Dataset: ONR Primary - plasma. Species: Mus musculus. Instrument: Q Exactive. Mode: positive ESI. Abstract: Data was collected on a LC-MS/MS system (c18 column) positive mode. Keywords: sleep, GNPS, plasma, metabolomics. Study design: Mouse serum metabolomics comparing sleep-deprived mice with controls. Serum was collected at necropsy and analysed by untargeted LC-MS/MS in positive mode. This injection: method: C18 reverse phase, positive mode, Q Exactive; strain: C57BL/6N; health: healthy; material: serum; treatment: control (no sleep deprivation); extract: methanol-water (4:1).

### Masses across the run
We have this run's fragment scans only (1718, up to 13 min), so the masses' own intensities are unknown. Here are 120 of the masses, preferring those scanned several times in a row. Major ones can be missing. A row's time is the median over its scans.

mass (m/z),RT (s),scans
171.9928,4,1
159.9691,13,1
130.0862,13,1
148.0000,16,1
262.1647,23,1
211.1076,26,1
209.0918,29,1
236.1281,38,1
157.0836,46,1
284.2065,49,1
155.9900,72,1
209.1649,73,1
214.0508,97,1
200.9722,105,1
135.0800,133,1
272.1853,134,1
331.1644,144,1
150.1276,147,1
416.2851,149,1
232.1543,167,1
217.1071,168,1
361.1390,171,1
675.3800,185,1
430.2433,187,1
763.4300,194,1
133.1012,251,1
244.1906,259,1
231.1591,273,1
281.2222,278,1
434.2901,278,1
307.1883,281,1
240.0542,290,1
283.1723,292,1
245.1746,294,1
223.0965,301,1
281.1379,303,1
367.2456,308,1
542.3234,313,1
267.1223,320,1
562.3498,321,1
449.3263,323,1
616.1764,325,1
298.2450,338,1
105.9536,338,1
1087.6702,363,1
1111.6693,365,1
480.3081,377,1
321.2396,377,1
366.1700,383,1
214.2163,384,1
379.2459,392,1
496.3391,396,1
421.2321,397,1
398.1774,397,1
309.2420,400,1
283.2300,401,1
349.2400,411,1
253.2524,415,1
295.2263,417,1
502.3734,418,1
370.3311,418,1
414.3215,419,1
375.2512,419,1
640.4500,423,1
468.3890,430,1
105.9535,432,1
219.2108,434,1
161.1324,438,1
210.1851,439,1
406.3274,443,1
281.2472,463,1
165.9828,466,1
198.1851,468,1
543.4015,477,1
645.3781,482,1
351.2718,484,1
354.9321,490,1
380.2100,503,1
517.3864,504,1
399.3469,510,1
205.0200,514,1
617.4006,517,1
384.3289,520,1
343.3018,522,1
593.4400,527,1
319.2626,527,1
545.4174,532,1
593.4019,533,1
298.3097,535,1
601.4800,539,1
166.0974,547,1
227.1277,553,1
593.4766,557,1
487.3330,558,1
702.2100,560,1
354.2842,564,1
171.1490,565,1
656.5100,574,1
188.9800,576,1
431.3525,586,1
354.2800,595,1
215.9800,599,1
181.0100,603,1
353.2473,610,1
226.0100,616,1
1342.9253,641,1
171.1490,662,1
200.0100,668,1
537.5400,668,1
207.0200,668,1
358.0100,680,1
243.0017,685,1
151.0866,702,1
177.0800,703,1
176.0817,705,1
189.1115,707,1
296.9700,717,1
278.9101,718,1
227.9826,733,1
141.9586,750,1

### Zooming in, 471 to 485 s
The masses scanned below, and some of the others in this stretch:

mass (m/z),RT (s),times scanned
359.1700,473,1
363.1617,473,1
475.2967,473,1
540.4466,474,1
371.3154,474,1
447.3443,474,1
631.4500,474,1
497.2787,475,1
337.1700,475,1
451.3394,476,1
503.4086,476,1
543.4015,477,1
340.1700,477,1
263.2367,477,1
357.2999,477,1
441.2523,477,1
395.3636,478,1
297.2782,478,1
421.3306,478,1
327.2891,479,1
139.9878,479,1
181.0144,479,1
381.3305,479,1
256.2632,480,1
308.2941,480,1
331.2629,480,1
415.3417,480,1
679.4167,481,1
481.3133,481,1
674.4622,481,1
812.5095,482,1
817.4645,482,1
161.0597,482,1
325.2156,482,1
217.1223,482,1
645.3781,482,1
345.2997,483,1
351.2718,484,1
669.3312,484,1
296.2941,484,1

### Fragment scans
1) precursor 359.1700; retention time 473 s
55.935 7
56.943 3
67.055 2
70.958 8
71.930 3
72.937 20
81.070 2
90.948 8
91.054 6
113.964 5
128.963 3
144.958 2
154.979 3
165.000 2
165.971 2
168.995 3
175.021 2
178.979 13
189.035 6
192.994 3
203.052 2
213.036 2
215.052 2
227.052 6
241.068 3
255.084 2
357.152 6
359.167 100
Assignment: Reads as iron adduct ion (FeC17H35O2S+).

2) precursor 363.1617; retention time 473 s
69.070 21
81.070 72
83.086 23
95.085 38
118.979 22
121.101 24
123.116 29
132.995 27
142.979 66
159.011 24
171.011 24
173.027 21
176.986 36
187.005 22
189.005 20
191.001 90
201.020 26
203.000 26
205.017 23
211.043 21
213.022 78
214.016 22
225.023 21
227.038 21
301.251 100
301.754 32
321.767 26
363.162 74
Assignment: Fragments with one fitting formula: 121.101 C9H13+, 95.085 C7H11+, 83.086 C6H11+, 81.070 C6H9+, 69.070 C5H9+.

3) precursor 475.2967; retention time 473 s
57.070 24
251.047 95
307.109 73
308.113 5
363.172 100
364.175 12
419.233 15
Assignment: Likely formula C28H43O4P ([M+H]+, ion C28H44O4P+). Class: Organic phosphoric acids and derivatives.
Peak assignments: m/z 419.233 C24H36O4P+ loss of C4H8 | m/z 363.172 C20H28O4P+ | m/z 307.109 C16H20O4P+ | m/z 251.047 C12H12O4P+ | m/z 57.070 C4H9+

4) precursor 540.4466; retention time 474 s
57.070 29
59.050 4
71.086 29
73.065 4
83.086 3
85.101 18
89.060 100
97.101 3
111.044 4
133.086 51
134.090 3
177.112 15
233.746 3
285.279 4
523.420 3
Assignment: Tentatively CCCCCCCCCCCCCCOCCOCCOCCOCCOCCOCCOCCO or a related isomer (C28H58O8, [M+NH4]+). Class: Organooxygen compounds.
Peak assignments: m/z 85.101 C6H13+ | m/z 71.086 C5H11+ | m/z 57.070 C4H9+

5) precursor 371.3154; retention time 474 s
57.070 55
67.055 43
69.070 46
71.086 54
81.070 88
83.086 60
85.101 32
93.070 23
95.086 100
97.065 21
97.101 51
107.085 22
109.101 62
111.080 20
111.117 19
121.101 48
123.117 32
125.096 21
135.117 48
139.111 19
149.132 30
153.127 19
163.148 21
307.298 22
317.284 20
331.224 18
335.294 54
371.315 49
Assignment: [M+H]+ of C22H42O4; probably Docosanedioate, O=C(O)CCCCCCCCCCCCCCCCCCCCC(=O)O or a near isomer. Class: Fatty Acyls.
Peak assignments: m/z 371.315 precursor | m/z 335.294 C22H39O2+ loss of 2 H2O | m/z 317.284 C22H37O+ loss of 3 H2O | m/z 307.298 C21H39O+ loss of CH2O2 + H2O | m/z 163.148 C12H19+ | m/z 153.127 C10H17O+ | m/z 149.132 C11H17+ | m/z 139.111 C9H15O+ | m/z 135.117 C10H15+ | m/z 125.096 C8H13O+ | m/z 123.117 C9H15+ | m/z 121.101 C9H13+ | m/z 111.117 C8H15+ | m/z 111.080 C7H11O+ | m/z 109.101 C8H13+ | m/z 107.085 C8H11+ | m/z 97.101 C7H13+ | m/z 97.065 C6H9O+ | m/z 95.086 C7H11+ | m/z 93.070 C7H9+ | m/z 85.101 C6H13+ | m/z 83.086 C6H11+ | m/z 81.070 C6H9+ | m/z 71.086 C5H11+ | m/z 69.070 C5H9+ | m/z 67.055 C5H7+ | m/z 57.070 C4H9+

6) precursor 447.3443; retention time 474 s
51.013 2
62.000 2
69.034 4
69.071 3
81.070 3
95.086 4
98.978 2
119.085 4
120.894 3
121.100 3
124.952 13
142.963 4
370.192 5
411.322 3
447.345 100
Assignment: Best ion formula, uncertain: C28H47O4+. A better scan would help confirm this.

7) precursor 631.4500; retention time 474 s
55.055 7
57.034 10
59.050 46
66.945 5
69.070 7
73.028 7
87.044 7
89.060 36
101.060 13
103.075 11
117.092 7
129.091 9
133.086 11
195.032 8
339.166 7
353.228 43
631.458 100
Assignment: Fragments with one fitting formula: 133.086 C6H13O3+, 129.091 C7H13O2+, 117.092 C6H13O2+, 103.075 C5H11O2+, 101.060 C5H9O2+, 89.060 C4H9O2+, 87.044 C4H7O2+, 73.028 C3H5O2+, 69.070 C5H9+, 59.050 C3H7O+, 57.034 C3H5O+, 55.055 C4H7+.

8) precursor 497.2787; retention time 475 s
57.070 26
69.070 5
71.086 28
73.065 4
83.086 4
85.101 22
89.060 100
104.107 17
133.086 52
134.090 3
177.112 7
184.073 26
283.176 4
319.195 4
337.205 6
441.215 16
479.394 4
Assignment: Comes out with scan 3, and together they fit one molecule, C28H43O4P, as [M+H]+ there and [M+Na]+ here. That would make the ion C28H43NaO4P+.

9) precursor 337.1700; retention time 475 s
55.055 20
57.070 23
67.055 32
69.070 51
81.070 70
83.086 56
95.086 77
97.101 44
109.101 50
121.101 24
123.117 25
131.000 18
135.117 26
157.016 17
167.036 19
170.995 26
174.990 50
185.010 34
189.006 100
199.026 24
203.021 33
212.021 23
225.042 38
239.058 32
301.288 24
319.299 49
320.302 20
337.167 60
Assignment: Fragments with one fitting formula: 135.117 C10H15+, 123.117 C9H15+, 121.101 C9H13+, 109.101 C8H13+, 97.101 C7H13+, 95.086 C7H11+, 83.086 C6H11+, 81.070 C6H9+, 69.070 C5H9+, 67.055 C5H7+, 57.070 C4H9+, 55.055 C4H7+.

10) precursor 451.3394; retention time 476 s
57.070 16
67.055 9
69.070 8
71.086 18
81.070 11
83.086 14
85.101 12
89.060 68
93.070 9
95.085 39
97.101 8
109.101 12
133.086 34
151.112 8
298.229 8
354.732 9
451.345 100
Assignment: Formula candidates: C25H48NaO5+ 0.11. Fragments with one fitting formula: 151.112 C10H15O+, 133.086 C6H13O3+, 109.101 C8H13+, 97.101 C7H13+, 95.085 C7H11+, 93.070 C7H9+, 89.060 C4H9O2+, 85.101 C6H13+, 83.086 C6H11+, 81.070 C6H9+, 71.086 C5H11+, 69.070 C5H9+, 67.055 C5H7+, 57.070 C4H9+.

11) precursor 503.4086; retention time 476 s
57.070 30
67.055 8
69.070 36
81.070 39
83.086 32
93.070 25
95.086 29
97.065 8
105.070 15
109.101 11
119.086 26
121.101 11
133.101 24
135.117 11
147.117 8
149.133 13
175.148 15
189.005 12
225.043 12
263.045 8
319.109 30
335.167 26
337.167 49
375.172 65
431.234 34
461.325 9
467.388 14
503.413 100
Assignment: Neutral losses: 2 H2O to 467.388. Fragments with one fitting formula: 149.133 C11H17+, 147.117 C11H15+, 135.117 C10H15+, 133.101 C10H13+, 121.101 C9H13+, 119.086 C9H11+, 109.101 C8H13+, 105.070 C8H9+, 97.065 C6H9O+, 95.086 C7H11+, 93.070 C7H9+, 83.086 C6H11+, 81.070 C6H9+, 69.070 C5H9+, 67.055 C5H7+, 57.070 C4H9+.

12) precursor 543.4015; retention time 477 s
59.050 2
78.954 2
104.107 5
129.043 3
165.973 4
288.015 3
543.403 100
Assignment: Best ion formula, uncertain: C32H56NaO5+. This ion alone may not settle the call.

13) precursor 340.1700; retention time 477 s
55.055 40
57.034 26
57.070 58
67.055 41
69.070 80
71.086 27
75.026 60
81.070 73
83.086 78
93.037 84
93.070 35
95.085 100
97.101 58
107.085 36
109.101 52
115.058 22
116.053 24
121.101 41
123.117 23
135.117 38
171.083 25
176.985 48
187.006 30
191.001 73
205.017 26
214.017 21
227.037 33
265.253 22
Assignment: Fragments with one fitting formula: 135.117 C10H15+, 123.117 C9H15+, 121.101 C9H13+, 109.101 C8H13+, 107.085 C8H11+, 97.101 C7H13+, 95.085 C7H11+, 93.070 C7H9+, 83.086 C6H11+, 81.070 C6H9+, 71.086 C5H11+, 69.070 C5H9+, 67.055 C5H7+, 57.070 C4H9+, 57.034 C3H5O+, 55.055 C4H7+.

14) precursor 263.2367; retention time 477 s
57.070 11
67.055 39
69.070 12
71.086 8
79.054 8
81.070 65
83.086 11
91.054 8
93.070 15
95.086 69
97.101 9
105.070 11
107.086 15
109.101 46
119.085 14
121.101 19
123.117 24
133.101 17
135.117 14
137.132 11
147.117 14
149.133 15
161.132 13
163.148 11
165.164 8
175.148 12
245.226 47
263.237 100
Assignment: Composition C18H31O+; not identified further. Class: Fatty Acyls.
Peak assignments: m/z 263.237 precursor | m/z 245.226 C18H29+ loss of H2O | m/z 175.148 C13H19+ loss of C5H12O | m/z 165.164 C12H21+ loss of C6H10O | m/z 163.148 C12H19+ | m/z 161.132 C12H17+ | m/z 149.133 C11H17+ | m/z 147.117 C11H15+ | m/z 137.132 C10H17+ | m/z 135.117 C10H15+ | m/z 133.101 C10H13+ | m/z 123.117 C9H15+ | m/z 121.101 C9H13+ | m/z 119.085 C9H11+ | m/z 109.101 C8H13+ | m/z 107.086 C8H11+ | m/z 105.070 C8H9+ | m/z 97.101 C7H13+ | m/z 95.086 C7H11+ | m/z 93.070 C7H9+ | m/z 91.054 C7H7+ | m/z 83.086 C6H11+ | m/z 81.070 C6H9+ | m/z 79.054 C6H7+ | m/z 71.086 C5H11+ | m/z 69.070 C5H9+ | m/z 67.055 C5H7+ | m/z 57.070 C4H9+

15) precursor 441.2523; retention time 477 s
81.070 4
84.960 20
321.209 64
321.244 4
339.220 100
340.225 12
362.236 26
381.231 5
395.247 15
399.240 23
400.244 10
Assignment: Formula candidates: C21H37N4O4S+ 0.11. Neutral losses: CH2O2 to 395.247.

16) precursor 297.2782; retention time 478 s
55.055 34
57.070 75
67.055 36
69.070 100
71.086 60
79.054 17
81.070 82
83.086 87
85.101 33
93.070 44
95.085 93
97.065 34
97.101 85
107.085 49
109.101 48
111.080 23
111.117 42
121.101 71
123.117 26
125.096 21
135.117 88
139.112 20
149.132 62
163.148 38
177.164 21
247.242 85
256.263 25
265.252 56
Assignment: A weak lead: FA 18:1 methyl ester, C19H36O2, [M+H]+.
Peak assignments: m/z 265.252 C18H33O+ loss of CH4O | m/z 247.242 C18H31+ | m/z 163.148 C12H19+ | m/z 149.132 C11H17+ | m/z 139.112 C9H15O+ | m/z 135.117 C10H15+ | m/z 125.096 C8H13O+ | m/z 123.117 C9H15+ | m/z 121.101 C9H13+ | m/z 111.117 C8H15+ | m/z 111.080 C7H11O+ | m/z 109.101 C8H13+ | m/z 107.085 C8H11+ | m/z 97.101 C7H13+ | m/z 97.065 C6H9O+ | m/z 95.085 C7H11+ | m/z 93.070 C7H9+ | m/z 85.101 C6H13+ | m/z 83.086 C6H11+ | m/z 81.070 C6H9+ | m/z 79.054 C6H7+ | m/z 71.086 C5H11+ | m/z 69.070 C5H9+ | m/z 67.055 C5H7+ | m/z 57.070 C4H9+ | m/z 55.055 C4H7+

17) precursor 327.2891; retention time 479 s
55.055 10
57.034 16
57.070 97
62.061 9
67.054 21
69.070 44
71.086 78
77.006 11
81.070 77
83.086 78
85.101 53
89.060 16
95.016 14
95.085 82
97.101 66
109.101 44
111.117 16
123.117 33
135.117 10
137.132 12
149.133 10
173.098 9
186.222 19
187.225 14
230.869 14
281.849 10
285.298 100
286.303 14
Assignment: Composition C20H39O3+; not identified further. Class: Glycerolipids.
Peak assignments: m/z 149.133 C11H17+ | m/z 137.132 C10H17+ | m/z 135.117 C10H15+ | m/z 123.117 C9H15+ | m/z 111.117 C8H15+ | m/z 109.101 C8H13+ | m/z 97.101 C7H13+ | m/z 95.085 C7H11+ | m/z 85.101 C6H13+ | m/z 83.086 C6H11+ | m/z 81.070 C6H9+ | m/z 71.086 C5H11+ | m/z 69.070 C5H9+ | m/z 67.054 C5H7+ | m/z 57.070 C4H9+ | m/z 57.034 C3H5O+ | m/z 55.055 C4H7+

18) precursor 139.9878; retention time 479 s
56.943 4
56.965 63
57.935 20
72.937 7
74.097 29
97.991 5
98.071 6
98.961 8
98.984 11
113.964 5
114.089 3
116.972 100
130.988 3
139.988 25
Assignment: Likely inorganic or metal-containing ion.

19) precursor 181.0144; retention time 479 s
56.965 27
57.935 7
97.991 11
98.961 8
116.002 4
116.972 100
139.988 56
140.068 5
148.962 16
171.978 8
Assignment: Likely inorganic or metal-containing ion.

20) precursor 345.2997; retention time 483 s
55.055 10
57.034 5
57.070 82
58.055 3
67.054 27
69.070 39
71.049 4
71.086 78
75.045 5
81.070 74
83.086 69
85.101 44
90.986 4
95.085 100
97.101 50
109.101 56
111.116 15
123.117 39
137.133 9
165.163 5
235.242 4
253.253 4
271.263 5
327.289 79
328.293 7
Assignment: Probably MG 17:0, C20H40O4, as [M+H]+.
Peak assignments: m/z 327.289 C20H39O3+ loss of H2O | m/z 271.263 C17H35O2+ loss of C3H6O2 | m/z 253.253 C17H33O+ loss of C3H8O3 | m/z 235.242 C17H31+ | m/z 165.163 C12H21+ | m/z 137.133 C10H17+ | m/z 123.117 C9H15+ | m/z 111.116 C8H15+ | m/z 109.101 C8H13+ | m/z 97.101 C7H13+ | m/z 95.085 C7H11+ | m/z 85.101 C6H13+ | m/z 83.086 C6H11+ | m/z 81.070 C6H9+ | m/z 75.045 C3H7O2+ | m/z 71.086 C5H11+ | m/z 69.070 C5H9+ | m/z 67.054 C5H7+ | m/z 57.070 C4H9+ | m/z 57.034 C3H5O+ | m/z 55.055 C4H7+

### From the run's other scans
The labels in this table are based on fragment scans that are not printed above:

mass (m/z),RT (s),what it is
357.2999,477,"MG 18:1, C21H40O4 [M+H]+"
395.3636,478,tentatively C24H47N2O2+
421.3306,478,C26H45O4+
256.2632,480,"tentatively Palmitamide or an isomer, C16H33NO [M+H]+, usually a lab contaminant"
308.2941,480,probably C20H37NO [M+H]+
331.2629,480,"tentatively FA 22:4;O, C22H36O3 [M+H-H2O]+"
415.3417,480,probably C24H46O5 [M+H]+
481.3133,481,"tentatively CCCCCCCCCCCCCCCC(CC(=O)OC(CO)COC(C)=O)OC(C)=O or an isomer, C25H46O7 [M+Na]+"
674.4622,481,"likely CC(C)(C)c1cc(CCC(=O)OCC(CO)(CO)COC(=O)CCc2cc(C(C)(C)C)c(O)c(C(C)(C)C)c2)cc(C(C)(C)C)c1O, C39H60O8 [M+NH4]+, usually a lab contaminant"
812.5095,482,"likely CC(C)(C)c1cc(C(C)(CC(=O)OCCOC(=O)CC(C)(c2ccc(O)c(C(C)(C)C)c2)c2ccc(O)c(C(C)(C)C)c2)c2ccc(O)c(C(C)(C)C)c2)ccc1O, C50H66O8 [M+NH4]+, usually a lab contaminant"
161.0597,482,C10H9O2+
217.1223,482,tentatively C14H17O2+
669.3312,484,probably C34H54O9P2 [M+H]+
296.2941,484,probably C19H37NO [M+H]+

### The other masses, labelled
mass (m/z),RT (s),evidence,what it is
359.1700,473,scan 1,probably an iron adduct ion
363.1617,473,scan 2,unknown
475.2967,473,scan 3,probably C28H43O4P [M+H]+
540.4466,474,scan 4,"tentatively CCCCCCCCCCCCCCOCCOCCOCCOCCOCCOCCOCCO or an isomer, C28H58O8 [M+NH4]+, usually a lab contaminant"
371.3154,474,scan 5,"likely Docosanedioate or an isomer, C22H42O4 [M+H]+"
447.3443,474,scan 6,tentatively C28H47O4+
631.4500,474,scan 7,unknown
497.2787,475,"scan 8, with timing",probably [M+Na]+ of the molecule that gives 475.2967 (C28H43O4P)
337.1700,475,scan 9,unknown
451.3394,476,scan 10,unknown
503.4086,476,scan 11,unknown
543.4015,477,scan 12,tentatively C32H56NaO5+
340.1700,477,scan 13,unknown
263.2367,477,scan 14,C18H31O+
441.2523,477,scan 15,unknown
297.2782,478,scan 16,"tentatively FA 18:1 methyl ester, C19H36O2 [M+H]+"
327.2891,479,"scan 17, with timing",probably [M+H-H2O]+ of the molecule that gives 345.2997 (likely MG 17:0)
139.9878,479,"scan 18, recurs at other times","probably an inorganic or metal-containing ion (perhaps background, or a peak's tail)"
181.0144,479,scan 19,probably an inorganic or metal-containing ion
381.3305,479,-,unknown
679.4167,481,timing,"probably [M+Na]+ of the molecule that gives 674.4622 (C39H60O8), usually a lab contaminant"
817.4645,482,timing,"probably [M+Na]+ of the molecule that gives 812.5095 (C50H66O8), usually a lab contaminant"
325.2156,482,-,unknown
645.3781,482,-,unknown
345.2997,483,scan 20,"likely MG 17:0, C20H40O4 [M+H]+"
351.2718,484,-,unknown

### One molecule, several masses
- At 473 s, 2 masses probably come from one molecule, C28H43O4P: 475.2967 [M+H]+ and 497.2787 [M+Na]+.
- At 481 s, 2 masses probably come from one molecule, likely CC(C)(C)c1cc(CCC(=O)OCC(CO)(CO)COC(=O)CCc2cc(C(C)(C)C)c(O)c(C(C)(C)C)c2)cc(C(C)(C)C)c1O (C39H60O8), usually a lab contaminant: 674.4622 [M+NH4]+ and 679.4167 [M+Na]+.
- At 482 s, 2 masses probably come from one molecule, likely CC(C)(C)c1cc(C(C)(CC(=O)OCCOC(=O)CC(C)(c2ccc(O)c(C(C)(C)C)c2)c2ccc(O)c(C(C)(C)C)c2)c2ccc(O)c(C(C)(C)C)c2)ccc1O (C50H66O8), usually a lab contaminant: 812.5095 [M+NH4]+ and 817.4645 [M+Na]+.
- At 483 s, 2 masses probably come from one molecule, likely MG 17:0 (C20H40O4): 345.2997 [M+H]+ and 327.2891 [M+H-H2O]+.